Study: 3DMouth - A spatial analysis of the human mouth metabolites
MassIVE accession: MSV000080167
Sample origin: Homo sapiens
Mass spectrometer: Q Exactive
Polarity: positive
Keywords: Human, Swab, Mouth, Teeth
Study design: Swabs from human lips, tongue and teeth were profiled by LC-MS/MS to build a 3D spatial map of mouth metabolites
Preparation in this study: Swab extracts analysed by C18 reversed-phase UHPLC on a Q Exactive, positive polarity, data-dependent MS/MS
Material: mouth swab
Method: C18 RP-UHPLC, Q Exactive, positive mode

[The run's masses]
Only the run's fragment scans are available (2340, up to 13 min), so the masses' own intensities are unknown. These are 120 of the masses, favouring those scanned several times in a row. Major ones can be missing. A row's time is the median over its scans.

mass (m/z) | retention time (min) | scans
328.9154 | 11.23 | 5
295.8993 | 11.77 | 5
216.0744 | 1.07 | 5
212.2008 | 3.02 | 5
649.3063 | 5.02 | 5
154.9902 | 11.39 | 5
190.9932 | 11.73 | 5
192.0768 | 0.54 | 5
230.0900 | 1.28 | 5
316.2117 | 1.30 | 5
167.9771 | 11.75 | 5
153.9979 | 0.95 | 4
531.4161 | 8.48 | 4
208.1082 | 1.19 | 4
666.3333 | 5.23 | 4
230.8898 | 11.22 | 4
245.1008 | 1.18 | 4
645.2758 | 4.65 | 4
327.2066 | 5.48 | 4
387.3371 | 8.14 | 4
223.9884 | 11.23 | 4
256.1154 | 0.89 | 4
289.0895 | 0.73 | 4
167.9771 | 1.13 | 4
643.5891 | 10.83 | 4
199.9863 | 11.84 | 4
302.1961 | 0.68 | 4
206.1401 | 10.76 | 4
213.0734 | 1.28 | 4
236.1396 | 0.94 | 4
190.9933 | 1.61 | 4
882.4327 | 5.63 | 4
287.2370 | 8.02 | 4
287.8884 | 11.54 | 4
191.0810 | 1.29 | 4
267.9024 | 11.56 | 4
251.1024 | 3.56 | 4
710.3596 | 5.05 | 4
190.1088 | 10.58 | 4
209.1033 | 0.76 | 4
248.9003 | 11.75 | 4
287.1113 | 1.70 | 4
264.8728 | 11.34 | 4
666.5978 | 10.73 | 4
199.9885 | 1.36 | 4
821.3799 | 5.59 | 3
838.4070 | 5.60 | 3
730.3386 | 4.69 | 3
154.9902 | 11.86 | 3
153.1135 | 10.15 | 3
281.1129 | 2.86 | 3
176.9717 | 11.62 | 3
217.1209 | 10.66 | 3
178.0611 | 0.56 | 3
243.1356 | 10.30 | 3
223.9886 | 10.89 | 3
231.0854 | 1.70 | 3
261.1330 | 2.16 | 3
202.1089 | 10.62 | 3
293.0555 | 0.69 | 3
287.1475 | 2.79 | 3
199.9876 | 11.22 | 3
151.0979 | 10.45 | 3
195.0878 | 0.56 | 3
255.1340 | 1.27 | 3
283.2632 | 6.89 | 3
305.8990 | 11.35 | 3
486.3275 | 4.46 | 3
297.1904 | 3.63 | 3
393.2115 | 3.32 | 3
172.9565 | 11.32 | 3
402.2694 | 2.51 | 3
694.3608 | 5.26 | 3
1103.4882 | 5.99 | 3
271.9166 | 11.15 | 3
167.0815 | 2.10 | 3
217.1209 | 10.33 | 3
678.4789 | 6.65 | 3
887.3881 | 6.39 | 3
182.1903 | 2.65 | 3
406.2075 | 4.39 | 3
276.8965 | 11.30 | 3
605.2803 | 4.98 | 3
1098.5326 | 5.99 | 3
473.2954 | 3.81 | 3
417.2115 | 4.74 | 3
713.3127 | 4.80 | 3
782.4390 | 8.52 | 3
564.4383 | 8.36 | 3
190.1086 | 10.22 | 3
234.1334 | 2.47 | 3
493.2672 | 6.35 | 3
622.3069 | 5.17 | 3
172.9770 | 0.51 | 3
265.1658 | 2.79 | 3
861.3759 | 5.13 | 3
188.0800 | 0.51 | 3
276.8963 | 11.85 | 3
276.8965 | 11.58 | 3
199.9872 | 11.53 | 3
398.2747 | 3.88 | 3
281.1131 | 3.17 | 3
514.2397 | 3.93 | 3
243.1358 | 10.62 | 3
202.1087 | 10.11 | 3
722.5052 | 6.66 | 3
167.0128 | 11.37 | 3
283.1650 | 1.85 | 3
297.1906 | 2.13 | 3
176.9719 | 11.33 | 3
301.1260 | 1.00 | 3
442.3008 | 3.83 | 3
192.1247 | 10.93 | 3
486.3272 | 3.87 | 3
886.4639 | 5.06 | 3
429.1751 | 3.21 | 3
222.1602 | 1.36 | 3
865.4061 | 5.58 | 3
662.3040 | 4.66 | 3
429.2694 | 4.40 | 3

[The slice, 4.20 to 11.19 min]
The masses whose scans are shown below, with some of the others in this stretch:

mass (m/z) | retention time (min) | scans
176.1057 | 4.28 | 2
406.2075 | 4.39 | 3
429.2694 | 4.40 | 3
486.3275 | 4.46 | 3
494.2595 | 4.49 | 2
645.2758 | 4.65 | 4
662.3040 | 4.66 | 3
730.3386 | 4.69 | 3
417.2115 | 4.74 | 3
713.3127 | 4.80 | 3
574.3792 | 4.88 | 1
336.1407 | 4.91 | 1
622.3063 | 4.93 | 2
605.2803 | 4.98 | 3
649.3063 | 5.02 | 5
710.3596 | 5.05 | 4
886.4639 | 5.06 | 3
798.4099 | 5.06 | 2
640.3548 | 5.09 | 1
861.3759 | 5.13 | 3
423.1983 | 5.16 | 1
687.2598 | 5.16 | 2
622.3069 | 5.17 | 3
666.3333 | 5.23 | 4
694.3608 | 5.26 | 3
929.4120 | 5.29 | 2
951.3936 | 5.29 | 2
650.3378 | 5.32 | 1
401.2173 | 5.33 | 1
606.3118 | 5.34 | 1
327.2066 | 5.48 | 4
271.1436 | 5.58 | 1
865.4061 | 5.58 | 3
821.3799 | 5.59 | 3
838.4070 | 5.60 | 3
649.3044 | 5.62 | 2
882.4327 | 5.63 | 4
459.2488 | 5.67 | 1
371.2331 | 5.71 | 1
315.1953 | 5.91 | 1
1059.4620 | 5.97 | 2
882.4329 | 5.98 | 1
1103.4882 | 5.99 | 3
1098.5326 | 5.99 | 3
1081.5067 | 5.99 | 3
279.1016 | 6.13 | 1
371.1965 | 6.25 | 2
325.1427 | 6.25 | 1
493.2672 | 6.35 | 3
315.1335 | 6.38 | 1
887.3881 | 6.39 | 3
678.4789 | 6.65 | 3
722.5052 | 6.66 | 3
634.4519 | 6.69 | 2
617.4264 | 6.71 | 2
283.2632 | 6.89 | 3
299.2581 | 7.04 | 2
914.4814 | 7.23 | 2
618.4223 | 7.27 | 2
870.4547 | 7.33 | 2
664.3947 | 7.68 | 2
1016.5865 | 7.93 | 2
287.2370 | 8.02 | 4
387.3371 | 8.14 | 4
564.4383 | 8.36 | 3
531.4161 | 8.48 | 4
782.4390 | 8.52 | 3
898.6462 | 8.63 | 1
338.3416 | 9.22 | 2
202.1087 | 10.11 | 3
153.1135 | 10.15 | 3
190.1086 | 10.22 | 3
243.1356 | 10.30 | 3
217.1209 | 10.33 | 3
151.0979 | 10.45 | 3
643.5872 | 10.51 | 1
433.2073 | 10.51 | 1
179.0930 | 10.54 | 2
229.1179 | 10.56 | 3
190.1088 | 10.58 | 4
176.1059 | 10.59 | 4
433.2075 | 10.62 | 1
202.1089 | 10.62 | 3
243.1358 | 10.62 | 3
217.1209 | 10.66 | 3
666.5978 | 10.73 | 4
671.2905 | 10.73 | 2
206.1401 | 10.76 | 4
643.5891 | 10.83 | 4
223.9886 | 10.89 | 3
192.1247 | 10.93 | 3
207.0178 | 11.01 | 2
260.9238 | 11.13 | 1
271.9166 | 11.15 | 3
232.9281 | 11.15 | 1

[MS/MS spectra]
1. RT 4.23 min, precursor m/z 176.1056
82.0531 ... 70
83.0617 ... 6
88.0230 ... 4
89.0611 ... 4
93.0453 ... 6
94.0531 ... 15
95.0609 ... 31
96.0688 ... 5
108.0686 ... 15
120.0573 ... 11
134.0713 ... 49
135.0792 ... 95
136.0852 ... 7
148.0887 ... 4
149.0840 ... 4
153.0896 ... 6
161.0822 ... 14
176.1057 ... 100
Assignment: Low-mass fragments fit 134.0713 C7H8N3+. No formula scored well. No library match.

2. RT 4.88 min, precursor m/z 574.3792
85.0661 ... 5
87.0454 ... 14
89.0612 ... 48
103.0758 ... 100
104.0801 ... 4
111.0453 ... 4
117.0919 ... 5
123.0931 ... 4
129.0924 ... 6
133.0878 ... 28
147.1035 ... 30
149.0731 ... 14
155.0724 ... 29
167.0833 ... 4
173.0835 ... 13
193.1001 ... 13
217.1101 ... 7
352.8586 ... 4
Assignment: Low-mass fragments fit 129.0924 C7H13O2+, 117.0919 C6H13O2+. No formula scored well. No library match.

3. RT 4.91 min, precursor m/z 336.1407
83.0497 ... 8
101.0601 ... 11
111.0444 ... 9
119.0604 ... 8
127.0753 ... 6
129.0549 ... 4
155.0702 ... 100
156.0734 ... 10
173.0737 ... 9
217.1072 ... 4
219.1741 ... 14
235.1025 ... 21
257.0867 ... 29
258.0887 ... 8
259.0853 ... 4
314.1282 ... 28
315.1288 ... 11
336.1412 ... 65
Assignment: Low-mass fragments fit 119.0604 C7H7N2+, 83.0497 C5H7O+. No formula scored well. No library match.

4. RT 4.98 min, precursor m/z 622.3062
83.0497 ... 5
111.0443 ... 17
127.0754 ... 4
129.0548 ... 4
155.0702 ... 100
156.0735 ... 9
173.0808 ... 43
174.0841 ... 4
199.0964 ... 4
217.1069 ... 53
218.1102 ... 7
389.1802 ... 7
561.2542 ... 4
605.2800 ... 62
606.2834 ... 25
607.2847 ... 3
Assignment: C28H48NO14+; most likely C28H44O14 as [M+NH4]+. No structure assigned. (p = 0.98). Likely class: Carboxylic acids and derivatives.
Annotated peaks:
  83.0497 C5H7O+
  111.0443 C6H7O2+
  155.0702 C8H11O3+
  173.0808 C8H13O4+
  217.1069 C10H17O5+
  389.1802 C18H29O9+
  605.2800 C28H45O14+

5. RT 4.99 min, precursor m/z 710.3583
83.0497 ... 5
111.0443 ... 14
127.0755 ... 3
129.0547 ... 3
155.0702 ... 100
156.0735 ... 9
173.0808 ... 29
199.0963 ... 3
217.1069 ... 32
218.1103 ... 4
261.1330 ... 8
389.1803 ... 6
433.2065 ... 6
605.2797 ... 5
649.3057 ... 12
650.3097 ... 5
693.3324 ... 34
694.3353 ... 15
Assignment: C32H56NO16+; most likely C32H52O16 as [M+NH4]+. No structure assigned. (p = 0.96). Likely class: Carboxylic acids and derivatives.
Annotated peaks:
  83.0497 C5H7O+
  111.0443 C6H7O2+
  155.0702 C8H11O3+
  173.0808 C8H13O4+
  217.1069 C10H17O5+
  261.1330 C12H21O6+
  389.1803 C18H29O9+
  433.2065 C20H33O10+
  605.2797 C28H45O14+
  649.3057 C30H49O15+
  693.3324 C32H53O16+

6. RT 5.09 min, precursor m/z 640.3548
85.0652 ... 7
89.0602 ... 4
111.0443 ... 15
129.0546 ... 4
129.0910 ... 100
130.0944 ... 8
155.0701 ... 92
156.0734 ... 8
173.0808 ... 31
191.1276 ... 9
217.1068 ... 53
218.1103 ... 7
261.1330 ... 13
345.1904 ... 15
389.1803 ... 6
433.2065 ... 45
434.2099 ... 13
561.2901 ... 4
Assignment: C29H54NO14+; most likely C29H50O14 as [M+NH4]+. No structure assigned. (p = 0.90).
Annotated peaks:
  85.0652 C5H9O+
  111.0443 C6H7O2+
  129.0910 C7H13O2+
  155.0701 C8H11O3+
  173.0808 C8H13O4+
  191.1276 C9H19O4+
  217.1068 C10H17O5+
  261.1330 C12H21O6+
  345.1904 C17H29O7+
  389.1803 C18H29O9+
  433.2065 C20H33O10+

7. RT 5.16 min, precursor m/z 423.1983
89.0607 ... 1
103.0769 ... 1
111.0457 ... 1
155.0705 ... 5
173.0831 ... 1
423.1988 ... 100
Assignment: C20H32NaO8+; most likely C20H32O8 as [M+Na]+. No structure assigned. Another ion of the same compound would help confirm this. (p = 0.92).
Annotated peaks:
  89.0607 C4H9O2+
  155.0705 C8H11O3+
  423.1988 C20H32NaO8+ precursor

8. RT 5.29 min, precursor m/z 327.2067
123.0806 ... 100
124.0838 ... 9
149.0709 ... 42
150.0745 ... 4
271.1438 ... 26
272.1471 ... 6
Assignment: C20H27N2O2+; most likely C20H26N2O2 as [M+H]+. No structure assigned. (p = 0.97). Likely class: Benzene and substituted derivatives.
Annotated peaks:
  123.0806 C8H11O+
  149.0709 C8H9N2O+
  271.1438 C16H19N2O2+

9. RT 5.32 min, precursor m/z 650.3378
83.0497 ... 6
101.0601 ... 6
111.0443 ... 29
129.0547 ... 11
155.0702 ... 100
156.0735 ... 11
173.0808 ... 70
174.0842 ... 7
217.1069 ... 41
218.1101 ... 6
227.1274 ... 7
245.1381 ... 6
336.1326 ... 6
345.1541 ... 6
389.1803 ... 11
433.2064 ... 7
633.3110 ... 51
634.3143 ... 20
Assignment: C30H52NO14+; most likely C30H48O14 as [M+NH4]+. No structure assigned. (p = 0.94). Likely class: Carboxylic acids and derivatives.
Annotated peaks:
  83.0497 C5H7O+
  101.0601 C5H9O2+
  111.0443 C6H7O2+
  129.0547 C6H9O3+
  155.0702 C8H11O3+
  173.0808 C8H13O4+
  217.1069 C10H17O5+
  227.1274 C12H19O4+
  245.1381 C12H21O5+
  345.1541 C16H25O8+
  389.1803 C18H29O9+
  433.2064 C20H33O10+
  633.3110 C30H49O14+

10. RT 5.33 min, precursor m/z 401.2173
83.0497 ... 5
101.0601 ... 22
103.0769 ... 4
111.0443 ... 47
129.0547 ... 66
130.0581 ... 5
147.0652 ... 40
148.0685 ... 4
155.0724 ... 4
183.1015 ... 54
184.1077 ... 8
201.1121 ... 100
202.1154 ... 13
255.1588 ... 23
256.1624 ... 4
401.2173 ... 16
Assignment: Ion formula C20H33O8+; adduct and structure open. (p = 1.00). Likely class: Carboxylic acids and derivatives.
Annotated peaks:
  83.0497 C5H7O+
  101.0601 C5H9O2+
  111.0443 C6H7O2+
  129.0547 C6H9O3+
  147.0652 C6H11O4+
  183.1015 C10H15O3+
  201.1121 C10H17O4+
  255.1588 C14H23O4+
  401.2173 C20H33O8+ precursor

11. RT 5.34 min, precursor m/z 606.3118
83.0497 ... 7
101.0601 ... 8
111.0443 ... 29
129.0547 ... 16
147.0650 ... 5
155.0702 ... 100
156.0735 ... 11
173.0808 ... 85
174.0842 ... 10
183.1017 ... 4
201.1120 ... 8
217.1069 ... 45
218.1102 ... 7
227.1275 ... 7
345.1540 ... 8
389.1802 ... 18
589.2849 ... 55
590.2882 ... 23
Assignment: C28H48NO13+; most likely C28H44O13 as [M+NH4]+. No structure assigned. (p = 0.98). Likely class: Carboxylic acids and derivatives.
Annotated peaks:
  83.0497 C5H7O+
  101.0601 C5H9O2+
  111.0443 C6H7O2+
  129.0547 C6H9O3+
  147.0650 C6H11O4+
  155.0702 C8H11O3+
  173.0808 C8H13O4+
  183.1017 C10H15O3+
  201.1120 C10H17O4+
  217.1069 C10H17O5+
  227.1275 C12H19O4+
  345.1540 C16H25O8+
  389.1802 C18H29O9+
  589.2849 C28H45O13+

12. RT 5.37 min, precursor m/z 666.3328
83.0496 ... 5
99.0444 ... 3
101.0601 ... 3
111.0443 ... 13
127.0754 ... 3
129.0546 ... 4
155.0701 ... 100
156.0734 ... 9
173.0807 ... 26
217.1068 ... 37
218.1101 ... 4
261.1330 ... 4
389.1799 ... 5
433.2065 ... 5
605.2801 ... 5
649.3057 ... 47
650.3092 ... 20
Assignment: C30H52NO15+; most likely C30H48O15 as [M+NH4]+. No structure assigned. (p = 0.96). Likely class: Carboxylic acids and derivatives.
Annotated peaks:
  83.0496 C5H7O+
  111.0443 C6H7O2+
  129.0546 C6H9O3+
  155.0701 C8H11O3+
  173.0807 C8H13O4+
  217.1068 C10H17O5+
  389.1799 C18H29O9+
  433.2065 C20H33O10+
  605.2801 C28H45O14+
  649.3057 C30H49O15+
Possible structures for C30H48O15 [M+NH4]+ (probability):
  O=C1CCCCC(=O)OCCOCCOC(=O)CCCCC(=O)OCCOCCOC(=O)CCCCC(=O)OCCOCCO1 (in silico) (0.21)
  other (0.79)

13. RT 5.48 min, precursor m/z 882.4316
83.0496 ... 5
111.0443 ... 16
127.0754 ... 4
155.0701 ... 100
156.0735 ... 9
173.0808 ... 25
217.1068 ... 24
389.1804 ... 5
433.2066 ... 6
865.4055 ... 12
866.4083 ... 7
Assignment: C40H68NO20+; most likely C40H64O20 as [M+NH4]+. No structure assigned. (p = 0.92).
Annotated peaks:
  83.0496 C5H7O+
  111.0443 C6H7O2+
  127.0754 C7H11O2+
  155.0701 C8H11O3+
  173.0808 C8H13O4+
  217.1068 C10H17O5+
  389.1804 C18H29O9+
  433.2066 C20H33O10+
  865.4055 C40H65O20+
  866.4083 C39H64NO20+

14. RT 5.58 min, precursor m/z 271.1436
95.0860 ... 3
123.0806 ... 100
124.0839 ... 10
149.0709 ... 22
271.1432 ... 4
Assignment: Ion formula probably C16H19N2O2+. (p = 0.80).
Annotated peaks:
  123.0806 C8H11O+
  149.0709 C8H9N2O+
  271.1432 C16H19N2O2+ precursor

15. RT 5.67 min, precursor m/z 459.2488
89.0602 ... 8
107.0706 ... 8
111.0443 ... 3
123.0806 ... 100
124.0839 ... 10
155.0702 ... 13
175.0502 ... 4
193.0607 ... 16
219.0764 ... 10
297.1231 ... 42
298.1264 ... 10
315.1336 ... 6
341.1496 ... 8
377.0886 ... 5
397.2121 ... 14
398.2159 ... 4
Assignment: C25H35N2O6+; most likely C25H34N2O6 as [M+H]+. No structure assigned. (p = 0.92).
Annotated peaks:
  107.0706 C4H11O3+
  123.0806 C8H11O+
  155.0702 C8H11O3+
  193.0607 C9H9N2O3+
  219.0764 C11H11N2O3+
  297.1231 C17H17N2O3+
  315.1336 C17H19N2O4+
  341.1496 C19H21N2O4+
  397.2121 C23H29N2O4+

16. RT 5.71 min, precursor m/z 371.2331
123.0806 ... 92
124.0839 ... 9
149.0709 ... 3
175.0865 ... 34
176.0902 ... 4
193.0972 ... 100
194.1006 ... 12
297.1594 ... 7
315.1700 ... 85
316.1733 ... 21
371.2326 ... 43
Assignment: C22H31N2O3+; most likely C22H30N2O3 as [M+H]+. No structure assigned. (p = 0.90).
Annotated peaks:
  123.0806 C8H11O+
  175.0865 C10H11N2O+
  193.0972 C10H13N2O2+
  297.1594 C18H21N2O2+
  315.1700 C18H23N2O3+
  371.2326 C22H31N2O3+ precursor

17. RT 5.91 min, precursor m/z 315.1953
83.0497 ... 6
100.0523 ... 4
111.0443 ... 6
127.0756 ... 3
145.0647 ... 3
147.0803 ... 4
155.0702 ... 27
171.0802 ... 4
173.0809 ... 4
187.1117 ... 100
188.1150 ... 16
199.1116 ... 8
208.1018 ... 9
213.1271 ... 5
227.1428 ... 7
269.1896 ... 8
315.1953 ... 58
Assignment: C20H27O3+; most likely C20H26O3 as [M+H]+. No structure assigned. (p = 0.99). Likely class: Prenol lipids.
Annotated peaks:
  83.0497 C5H7O+
  111.0443 C6H7O2+
  155.0702 C8H11O3+
  187.1117 C13H15O+
  199.1116 C14H15O+
  213.1271 C15H17O+
  227.1428 C16H19O+
  269.1896 C19H25O+
  315.1953 C20H27O3+ precursor
Possible structures for C20H26O3 [M+H]+ (probability):
  CC(C)c1ccc2c(c1)C(=O)CC1C(C)(C(=O)O)CCCC21C (0.07)
  CC(C)c1ccc2c(c1)C(=O)CC1C(C)(OC=O)CCCC21C (0.03)
  other (0.90)

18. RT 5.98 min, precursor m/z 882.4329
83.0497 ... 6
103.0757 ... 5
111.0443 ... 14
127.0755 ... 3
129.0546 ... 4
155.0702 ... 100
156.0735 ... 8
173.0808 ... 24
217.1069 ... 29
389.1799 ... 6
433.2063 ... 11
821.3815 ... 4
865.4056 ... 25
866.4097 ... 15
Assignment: C40H68NO20+; most likely C40H64O20 as [M+NH4]+. No structure assigned. (p = 0.92).
Annotated peaks:
  83.0497 C5H7O+
  103.0757 C5H11O2+
  111.0443 C6H7O2+
  129.0546 C6H9O3+
  155.0702 C8H11O3+
  173.0808 C8H13O4+
  217.1069 C10H17O5+
  389.1799 C18H29O9+
  433.2063 C20H33O10+
  865.4056 C40H65O20+
  866.4097 C39H64NO20+

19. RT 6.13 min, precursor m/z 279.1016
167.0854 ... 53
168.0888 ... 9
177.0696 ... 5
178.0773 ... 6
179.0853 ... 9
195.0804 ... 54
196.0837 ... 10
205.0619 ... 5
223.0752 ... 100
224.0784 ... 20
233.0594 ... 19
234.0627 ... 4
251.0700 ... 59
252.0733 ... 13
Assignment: C18H15O3+; most likely C18H14O3 as [M+H]+. No structure assigned. (p = 0.97).
Annotated peaks:
  167.0854 C13H11+
  177.0696 C14H9+
  179.0853 C14H11+
  195.0804 C14H11O+
  223.0752 C15H11O2+
  233.0594 C16H9O2+
  251.0700 C16H11O3+
Possible structures for C18H14O3 [M+H]+ (probability):
  2-ethoxy-3-phenylnaphthalene-1,4-dione, CCOC1=C(c2ccccc2)C(=O)c2ccccc2C1=O (0.34)
  2-ethoxy-6-phenylnaphthalene-1,4-dione, CCOC1=CC(=O)c2cc(-c3ccccc3)ccc2C1=O (0.12)
  2-(4-ethoxyphenyl)naphthalene-1,4-dione, CCOc1ccc(C2=CC(=O)c3ccccc3C2=O)cc1 (0.05)
  2-ethoxy-5-phenylnaphthalene-1,4-dione, CCOC1=CC(=O)c2c(cccc2-c2ccccc2)C1=O (0.03)
  other (0.46)

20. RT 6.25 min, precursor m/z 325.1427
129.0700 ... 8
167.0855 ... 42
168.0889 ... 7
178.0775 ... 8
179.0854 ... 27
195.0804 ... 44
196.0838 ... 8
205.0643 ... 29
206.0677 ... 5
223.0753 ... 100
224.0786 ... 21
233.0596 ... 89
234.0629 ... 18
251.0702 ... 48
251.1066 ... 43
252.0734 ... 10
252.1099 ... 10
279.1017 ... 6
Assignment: C20H21O4+; most likely C20H20O4 as [M+H]+. No structure assigned. (p = 0.98).
Annotated peaks:
  129.0700 C10H9+
  167.0855 C13H11+
  179.0854 C14H11+
  195.0804 C14H11O+
  205.0643 C15H9O+
  223.0753 C15H11O2+
  251.0702 C16H11O3+
  251.1066 C17H15O2+
  279.1017 C18H15O3+
Possible structures for C20H20O4 [M+H]+ (probability):
  diethyl (E)-2,3-diphenylbut-2-enedioate, CCOC(=O)C(=C(C(=O)OCC)c1ccccc1)c1ccccc1 (0.34)
  other (0.66)

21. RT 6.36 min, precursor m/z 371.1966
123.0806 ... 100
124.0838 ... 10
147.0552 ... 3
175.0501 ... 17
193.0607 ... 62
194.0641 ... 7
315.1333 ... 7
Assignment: C21H27N2O4+; most likely C21H26N2O4 as [M+H]+. No structure assigned. (p = 0.92). Likely class: Benzene and substituted derivatives.
Annotated peaks:
  123.0806 C8H11O+
  175.0501 C9H7N2O2+
  193.0607 C9H9N2O3+
  315.1333 C17H19N2O4+

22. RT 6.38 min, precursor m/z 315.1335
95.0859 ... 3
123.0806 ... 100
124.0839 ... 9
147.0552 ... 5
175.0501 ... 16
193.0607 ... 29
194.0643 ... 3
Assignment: Ion formula probably C17H19N2O4+. (p = 0.69).
Annotated peaks:
  123.0806 C8H11O+
  147.0552 C8H7N2O+
  175.0501 C9H7N2O2+
  193.0607 C9H9N2O3+

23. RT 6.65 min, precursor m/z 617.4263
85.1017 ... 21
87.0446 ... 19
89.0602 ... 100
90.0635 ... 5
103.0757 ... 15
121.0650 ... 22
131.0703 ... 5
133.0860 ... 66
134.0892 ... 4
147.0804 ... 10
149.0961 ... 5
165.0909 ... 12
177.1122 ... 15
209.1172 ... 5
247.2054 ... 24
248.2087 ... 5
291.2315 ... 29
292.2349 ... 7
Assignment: [M+H]+ of C33H60O10: Nonoxynol-9, CCCCCCCCCc1ccc(OCCOCCOCCOCCOCCOCCOCCOCCOCCO)cc1, or an isomer much like it. (p = 0.90). Likely class: Phenol ethers.
Annotated peaks:
  85.1017 C6H13+
  87.0446 C4H7O2+
  89.0602 C4H9O2+
  103.0757 C5H11O2+
  121.0650 C8H9O+
  131.0703 C6H11O3+
  133.0860 C6H13O3+
  147.0804 C10H11O+
  149.0961 C10H13O+
  165.0909 C10H13O2+
  177.1122 C8H17O4+
  209.1172 C12H17O3+
  247.2054 C17H27O+
  291.2315 C19H31O2+
Possible structures for C33H60O10 [M+H]+ (probability):
  Nonoxynol-9, CCCCCCCCCc1ccc(OCCOCCOCCOCCOCCOCCOCCOCCOCCO)cc1 (0.38)
  CCC(C)CC(C)(CC)c1ccc(OCCOCCOCCOCCOCCOCCOCCOCCOCCO)cc1 (0.13)
  CCC(C)CCC(CC)c1ccc(OCCOCCOCCOCCOCCOCCOCCOCCOCCO)cc1 (0.09)
  CCCCCCC(C)(C)c1ccc(OCCOCCOCCOCCOCCOCCOCCOCCOCCO)cc1 (0.06)
  other (0.34)

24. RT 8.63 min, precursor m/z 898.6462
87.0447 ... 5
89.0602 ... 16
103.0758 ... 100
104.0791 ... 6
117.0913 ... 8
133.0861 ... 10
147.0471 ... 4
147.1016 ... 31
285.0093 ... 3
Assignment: Low-mass fragments fit 89.0602 C4H9O2+, 87.0447 C4H7O2+. No formula scored well. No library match.

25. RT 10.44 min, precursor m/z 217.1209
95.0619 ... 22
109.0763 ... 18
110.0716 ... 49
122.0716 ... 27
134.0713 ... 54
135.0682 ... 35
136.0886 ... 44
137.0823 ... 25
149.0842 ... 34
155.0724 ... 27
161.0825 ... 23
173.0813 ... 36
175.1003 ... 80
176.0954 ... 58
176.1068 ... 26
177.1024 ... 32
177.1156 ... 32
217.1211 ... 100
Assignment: Ion formula probably C10H13N6+. This scan alone may not settle the call.

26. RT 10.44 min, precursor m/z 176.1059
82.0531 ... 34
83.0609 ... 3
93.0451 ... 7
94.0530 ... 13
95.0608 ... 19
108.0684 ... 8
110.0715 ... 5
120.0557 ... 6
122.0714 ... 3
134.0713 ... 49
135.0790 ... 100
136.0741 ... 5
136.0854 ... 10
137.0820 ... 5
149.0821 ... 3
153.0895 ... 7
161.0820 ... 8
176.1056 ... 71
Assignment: Low-mass fragments fit 134.0713 C7H8N3+, 120.0557 C6H6N3+. No formula scored well. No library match.

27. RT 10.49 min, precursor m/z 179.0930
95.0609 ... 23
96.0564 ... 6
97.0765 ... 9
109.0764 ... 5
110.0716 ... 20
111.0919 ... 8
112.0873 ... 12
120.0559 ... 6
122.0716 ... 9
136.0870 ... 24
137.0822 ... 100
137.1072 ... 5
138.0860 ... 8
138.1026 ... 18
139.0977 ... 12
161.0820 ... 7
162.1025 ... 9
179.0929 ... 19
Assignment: C8H11N4O+; most likely C8H10N4O as [M+H]+. No structure assigned. (p = 0.83).
Annotated peaks:
  95.0609 C5H7N2+
  96.0564 C4H6N3+
  97.0765 C5H9N2+
  109.0764 C6H9N2+
  110.0716 C5H8N3+
  111.0919 C6H11N2+
  112.0873 C5H10N3+
  120.0559 C6H6N3+
  122.0716 C6H8N3+
  136.0870 C7H10N3+
  137.0822 C6H9N4+
  161.0820 C8H9N4+
  179.0929 C8H11N4O+ precursor

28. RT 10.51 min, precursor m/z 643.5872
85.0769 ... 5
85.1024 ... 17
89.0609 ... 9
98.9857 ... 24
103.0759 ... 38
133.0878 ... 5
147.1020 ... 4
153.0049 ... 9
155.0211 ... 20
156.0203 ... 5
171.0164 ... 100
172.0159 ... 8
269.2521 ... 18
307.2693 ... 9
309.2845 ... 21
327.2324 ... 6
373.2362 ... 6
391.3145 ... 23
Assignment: Low-mass fragments fit 103.0759 C5H11O2+, 89.0609 C4H9O2+, 85.1024 C6H13+, 85.0769 C4H9N2+. No formula scored well. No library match.

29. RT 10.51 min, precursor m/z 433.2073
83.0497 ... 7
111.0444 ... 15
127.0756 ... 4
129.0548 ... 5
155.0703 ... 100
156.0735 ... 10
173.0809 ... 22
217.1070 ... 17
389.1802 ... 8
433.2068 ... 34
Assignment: [M+H]+ of C20H32O10; best candidate, uncertain: 1,4,7,14,17,20-hexaoxacyclohexacosane-8,13,21,26-tetrone, O=C1CCCCC(=O)OCCOCCOC(=O)CCCCC(=O)OCCOCCO1. (p = 0.67). Likely class: Carboxylic acids and derivatives.
Annotated peaks:
  83.0497 C5H7O+
  111.0444 C6H7O2+
  127.0756 C7H11O2+
  129.0548 C6H9O3+
  155.0703 C8H11O3+
  173.0809 C8H13O4+
  217.1070 C10H17O5+
  389.1802 C18H29O9+
  433.2068 C20H33O10+ precursor
Possible structures for C20H32O10 [M+H]+ (probability):
  1,4,7,14,17,20-hexaoxacyclohexacosane-8,13,21,26-tetrone, O=C1CCCCC(=O)OCCOCCOC(=O)CCCCC(=O)OCCOCCO1 (0.67)
  other (0.33)

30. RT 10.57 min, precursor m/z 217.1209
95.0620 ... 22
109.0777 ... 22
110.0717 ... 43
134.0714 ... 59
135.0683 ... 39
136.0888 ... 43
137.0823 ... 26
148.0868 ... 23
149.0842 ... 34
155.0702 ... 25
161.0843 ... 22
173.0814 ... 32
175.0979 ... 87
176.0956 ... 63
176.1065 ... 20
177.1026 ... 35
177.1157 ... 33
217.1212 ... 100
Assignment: Ion formula probably C10H13N6+. This scan alone may not settle the call.

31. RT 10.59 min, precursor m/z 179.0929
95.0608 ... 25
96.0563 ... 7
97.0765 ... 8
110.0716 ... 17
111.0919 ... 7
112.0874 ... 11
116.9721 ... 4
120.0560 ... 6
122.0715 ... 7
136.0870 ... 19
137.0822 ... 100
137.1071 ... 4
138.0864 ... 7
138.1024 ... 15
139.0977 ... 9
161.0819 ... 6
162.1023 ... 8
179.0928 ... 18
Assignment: C8H11N4O+; most likely C8H10N4O as [M+H]+. No structure assigned. (p = 0.83).
Annotated peaks:
  95.0608 C5H7N2+
  96.0563 C4H6N3+
  97.0765 C5H9N2+
  110.0716 C5H8N3+
  111.0919 C6H11N2+
  112.0874 C5H10N3+
  120.0560 C6H6N3+
  122.0715 C6H8N3+
  136.0870 C7H10N3+
  137.0822 C6H9N4+
  161.0819 C8H9N4+
  179.0928 C8H11N4O+ precursor

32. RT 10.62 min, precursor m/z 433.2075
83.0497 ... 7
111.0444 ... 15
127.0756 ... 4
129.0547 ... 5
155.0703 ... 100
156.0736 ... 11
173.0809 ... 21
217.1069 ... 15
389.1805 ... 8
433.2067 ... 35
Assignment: [M+H]+ of C20H32O10; best candidate, uncertain: 1,4,7,14,17,20-hexaoxacyclohexacosane-8,13,21,26-tetrone, O=C1CCCCC(=O)OCCOCCOC(=O)CCCCC(=O)OCCOCCO1. (p = 0.67). Likely class: Carboxylic acids and derivatives.
Annotated peaks:
  83.0497 C5H7O+
  111.0444 C6H7O2+
  127.0756 C7H11O2+
  129.0547 C6H9O3+
  155.0703 C8H11O3+
  173.0809 C8H13O4+
  217.1069 C10H17O5+
  389.1805 C18H29O9+
  433.2067 C20H33O10+ precursor
Possible structures for C20H32O10 [M+H]+ (probability):
  1,4,7,14,17,20-hexaoxacyclohexacosane-8,13,21,26-tetrone, O=C1CCCCC(=O)OCCOCCOC(=O)CCCCC(=O)OCCOCCO1 (0.67)
  other (0.33)

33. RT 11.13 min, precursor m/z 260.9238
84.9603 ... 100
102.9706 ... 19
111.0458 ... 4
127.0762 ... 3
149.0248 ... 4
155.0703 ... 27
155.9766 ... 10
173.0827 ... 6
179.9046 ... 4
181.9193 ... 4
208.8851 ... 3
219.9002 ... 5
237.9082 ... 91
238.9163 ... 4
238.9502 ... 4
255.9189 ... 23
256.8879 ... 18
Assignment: Likely inorganic or metal-containing ion. (p = 0.80)

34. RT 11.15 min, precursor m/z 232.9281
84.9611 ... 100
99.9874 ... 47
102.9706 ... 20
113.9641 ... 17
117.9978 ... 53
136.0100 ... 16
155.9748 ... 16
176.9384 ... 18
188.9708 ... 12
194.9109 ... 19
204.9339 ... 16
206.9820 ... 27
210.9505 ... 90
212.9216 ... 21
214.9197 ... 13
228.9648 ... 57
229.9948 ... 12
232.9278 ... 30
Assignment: Likely inorganic or metal-containing ion. (p = 0.80)

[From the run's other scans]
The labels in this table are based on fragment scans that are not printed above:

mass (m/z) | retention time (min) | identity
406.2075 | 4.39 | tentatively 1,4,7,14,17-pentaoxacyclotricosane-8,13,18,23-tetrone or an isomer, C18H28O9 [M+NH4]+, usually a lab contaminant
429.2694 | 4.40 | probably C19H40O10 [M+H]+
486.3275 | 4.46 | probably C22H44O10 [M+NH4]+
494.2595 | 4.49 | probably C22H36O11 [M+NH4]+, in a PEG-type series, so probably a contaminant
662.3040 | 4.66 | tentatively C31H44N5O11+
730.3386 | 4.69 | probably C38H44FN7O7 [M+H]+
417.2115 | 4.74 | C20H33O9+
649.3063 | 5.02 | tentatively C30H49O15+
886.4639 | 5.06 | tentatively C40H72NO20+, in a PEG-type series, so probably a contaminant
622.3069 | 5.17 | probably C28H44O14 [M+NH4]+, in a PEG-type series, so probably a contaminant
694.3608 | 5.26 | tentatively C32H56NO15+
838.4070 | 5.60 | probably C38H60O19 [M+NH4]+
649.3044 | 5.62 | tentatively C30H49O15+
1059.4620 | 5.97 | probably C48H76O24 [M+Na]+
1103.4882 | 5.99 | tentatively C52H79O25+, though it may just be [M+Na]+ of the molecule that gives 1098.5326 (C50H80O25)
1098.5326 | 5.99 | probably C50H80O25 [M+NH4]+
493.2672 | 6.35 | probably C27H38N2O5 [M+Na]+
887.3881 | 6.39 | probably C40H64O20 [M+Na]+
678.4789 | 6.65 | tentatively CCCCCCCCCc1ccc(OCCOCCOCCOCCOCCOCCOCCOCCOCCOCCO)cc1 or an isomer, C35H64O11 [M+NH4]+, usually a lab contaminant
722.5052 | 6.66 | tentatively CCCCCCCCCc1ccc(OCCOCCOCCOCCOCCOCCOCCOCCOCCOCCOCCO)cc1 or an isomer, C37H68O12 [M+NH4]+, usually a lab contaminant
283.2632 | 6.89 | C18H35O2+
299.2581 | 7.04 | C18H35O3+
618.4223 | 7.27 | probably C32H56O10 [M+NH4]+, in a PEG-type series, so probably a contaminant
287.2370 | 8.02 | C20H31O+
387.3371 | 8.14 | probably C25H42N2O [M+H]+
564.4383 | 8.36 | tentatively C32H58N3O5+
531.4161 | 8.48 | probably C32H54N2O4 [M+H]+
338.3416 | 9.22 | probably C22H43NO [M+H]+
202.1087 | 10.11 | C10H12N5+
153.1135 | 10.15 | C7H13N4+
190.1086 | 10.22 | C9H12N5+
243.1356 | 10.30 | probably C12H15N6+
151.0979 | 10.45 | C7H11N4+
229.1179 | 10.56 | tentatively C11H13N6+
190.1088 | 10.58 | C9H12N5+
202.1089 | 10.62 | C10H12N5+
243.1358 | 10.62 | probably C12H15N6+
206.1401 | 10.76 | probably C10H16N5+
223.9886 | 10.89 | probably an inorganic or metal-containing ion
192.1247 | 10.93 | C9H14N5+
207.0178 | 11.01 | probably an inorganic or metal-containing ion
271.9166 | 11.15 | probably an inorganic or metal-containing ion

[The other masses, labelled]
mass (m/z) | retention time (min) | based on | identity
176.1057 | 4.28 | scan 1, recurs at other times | not assigned (perhaps background, or a peak's tail)
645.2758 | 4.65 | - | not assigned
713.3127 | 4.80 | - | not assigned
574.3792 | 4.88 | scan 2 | not assigned
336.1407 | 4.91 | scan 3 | not assigned
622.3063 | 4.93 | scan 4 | probably C28H44O14 [M+NH4]+, in a PEG-type series, so probably a contaminant
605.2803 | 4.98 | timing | probably [M+H]+ of the molecule that gives 622.3063 (C28H44O14), in a PEG-type series, so probably a contaminant
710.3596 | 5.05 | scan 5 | probably C32H52O16 [M+NH4]+, in a PEG-type series, so probably a contaminant
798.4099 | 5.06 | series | probably an ethoxylated polymer, in a series with steps of C2H4O
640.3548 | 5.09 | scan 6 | probably C29H50O14 [M+NH4]+
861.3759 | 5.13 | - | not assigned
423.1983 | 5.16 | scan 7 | probably C20H32O8 [M+Na]+
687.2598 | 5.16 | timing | probably [M+K]+ of the molecule that gives 666.3333 (C30H48O15), in a PEG-type series, so probably a contaminant
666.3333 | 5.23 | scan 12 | probably C30H48O15 [M+NH4]+, in a PEG-type series, so probably a contaminant
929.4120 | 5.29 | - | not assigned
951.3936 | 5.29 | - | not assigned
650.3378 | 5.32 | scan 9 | probably C30H48O14 [M+NH4]+
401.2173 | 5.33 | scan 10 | C20H33O8+
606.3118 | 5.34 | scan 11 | probably C28H44O13 [M+NH4]+
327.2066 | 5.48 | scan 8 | probably C20H26N2O2 [M+H]+
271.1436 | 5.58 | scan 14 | tentatively C16H19N2O2+
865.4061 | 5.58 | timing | probably [M+H]+ of the molecule that gives 882.4327 (C40H64O20)
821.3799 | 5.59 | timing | probably [M+H]+ of the molecule that gives 838.4070 (C38H60O19)
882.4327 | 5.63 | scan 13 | probably C40H64O20 [M+NH4]+
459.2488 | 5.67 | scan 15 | probably C25H34N2O6 [M+H]+
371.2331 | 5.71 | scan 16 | probably C22H30N2O3 [M+H]+
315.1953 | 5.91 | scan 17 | probably C20H26O3 [M+H]+
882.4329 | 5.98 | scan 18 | probably C40H64O20 [M+NH4]+
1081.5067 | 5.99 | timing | probably [M+H]+ of the molecule that gives 1098.5326 (C50H80O25)
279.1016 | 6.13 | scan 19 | probably C18H14O3 [M+H]+
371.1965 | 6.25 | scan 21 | probably C21H26N2O4 [M+H]+
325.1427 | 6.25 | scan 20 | probably C20H20O4 [M+H]+
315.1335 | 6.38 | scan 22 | tentatively C17H19N2O4+
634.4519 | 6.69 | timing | probably [M+NH4]+ of the molecule that gives 617.4264 (Nonoxynol-9 or an isomer), usually a lab contaminant
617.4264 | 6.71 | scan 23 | Nonoxynol-9 or an isomer, C33H60O10 [M+H]+, usually a lab contaminant
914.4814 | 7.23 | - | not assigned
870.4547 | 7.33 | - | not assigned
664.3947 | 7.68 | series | probably an ethoxylated polymer, in a series with steps of C2H4O
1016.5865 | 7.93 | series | probably an ethoxylated polymer, in a series with steps of C2H4O
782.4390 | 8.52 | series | probably an ethoxylated polymer, in a series with steps of C2H4O
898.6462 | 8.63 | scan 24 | not assigned
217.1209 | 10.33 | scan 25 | tentatively C10H13N6+
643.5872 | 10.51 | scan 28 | not assigned
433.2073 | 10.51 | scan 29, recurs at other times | tentatively 1,4,7,14,17,20-hexaoxacyclohexacosane-8,13,21,26-tetrone, C20H32O10 [M+H]+, usually a lab contaminant (perhaps background, or a peak's tail)
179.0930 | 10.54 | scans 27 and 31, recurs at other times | probably C8H10N4O [M+H]+ (perhaps background, or a peak's tail)
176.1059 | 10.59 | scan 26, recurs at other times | not assigned (perhaps background, or a peak's tail)
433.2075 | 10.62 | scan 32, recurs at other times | tentatively 1,4,7,14,17,20-hexaoxacyclohexacosane-8,13,21,26-tetrone, C20H32O10 [M+H]+, usually a lab contaminant (perhaps background, or a peak's tail)
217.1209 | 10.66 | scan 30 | tentatively C10H13N6+
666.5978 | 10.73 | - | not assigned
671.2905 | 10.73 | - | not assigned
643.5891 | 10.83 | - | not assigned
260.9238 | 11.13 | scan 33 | probably an inorganic or metal-containing ion
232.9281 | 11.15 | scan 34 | probably an inorganic or metal-containing ion

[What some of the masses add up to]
- At 4.93 min, 2 masses probably come from one molecule, C28H44O14, in a PEG-type series, so probably a contaminant: 622.3063 [M+NH4]+ and 605.2803 [M+H]+.
- At 5.23 min, 2 masses probably come from one molecule, C30H48O15, in a PEG-type series, so probably a contaminant: 666.3333 [M+NH4]+ and 687.2598 [M+K]+.
- At 5.60 min, 2 masses probably come from one molecule, C38H60O19: 838.4070 [M+NH4]+ and 821.3799 [M+H]+.
- At 5.63 min, 2 masses probably come from one molecule, C40H64O20: 882.4327 [M+NH4]+ and 865.4061 [M+H]+.
- At 5.99 min, 2 masses probably come from one molecule, C50H80O25: 1098.5326 [M+NH4]+ and 1081.5067 [M+H]+.
- At 6.71 min, 2 masses probably come from one molecule, Nonoxynol-9 or an isomer (C33H60O10), usually a lab contaminant: 617.4264 [M+H]+ and 634.4519 [M+NH4]+.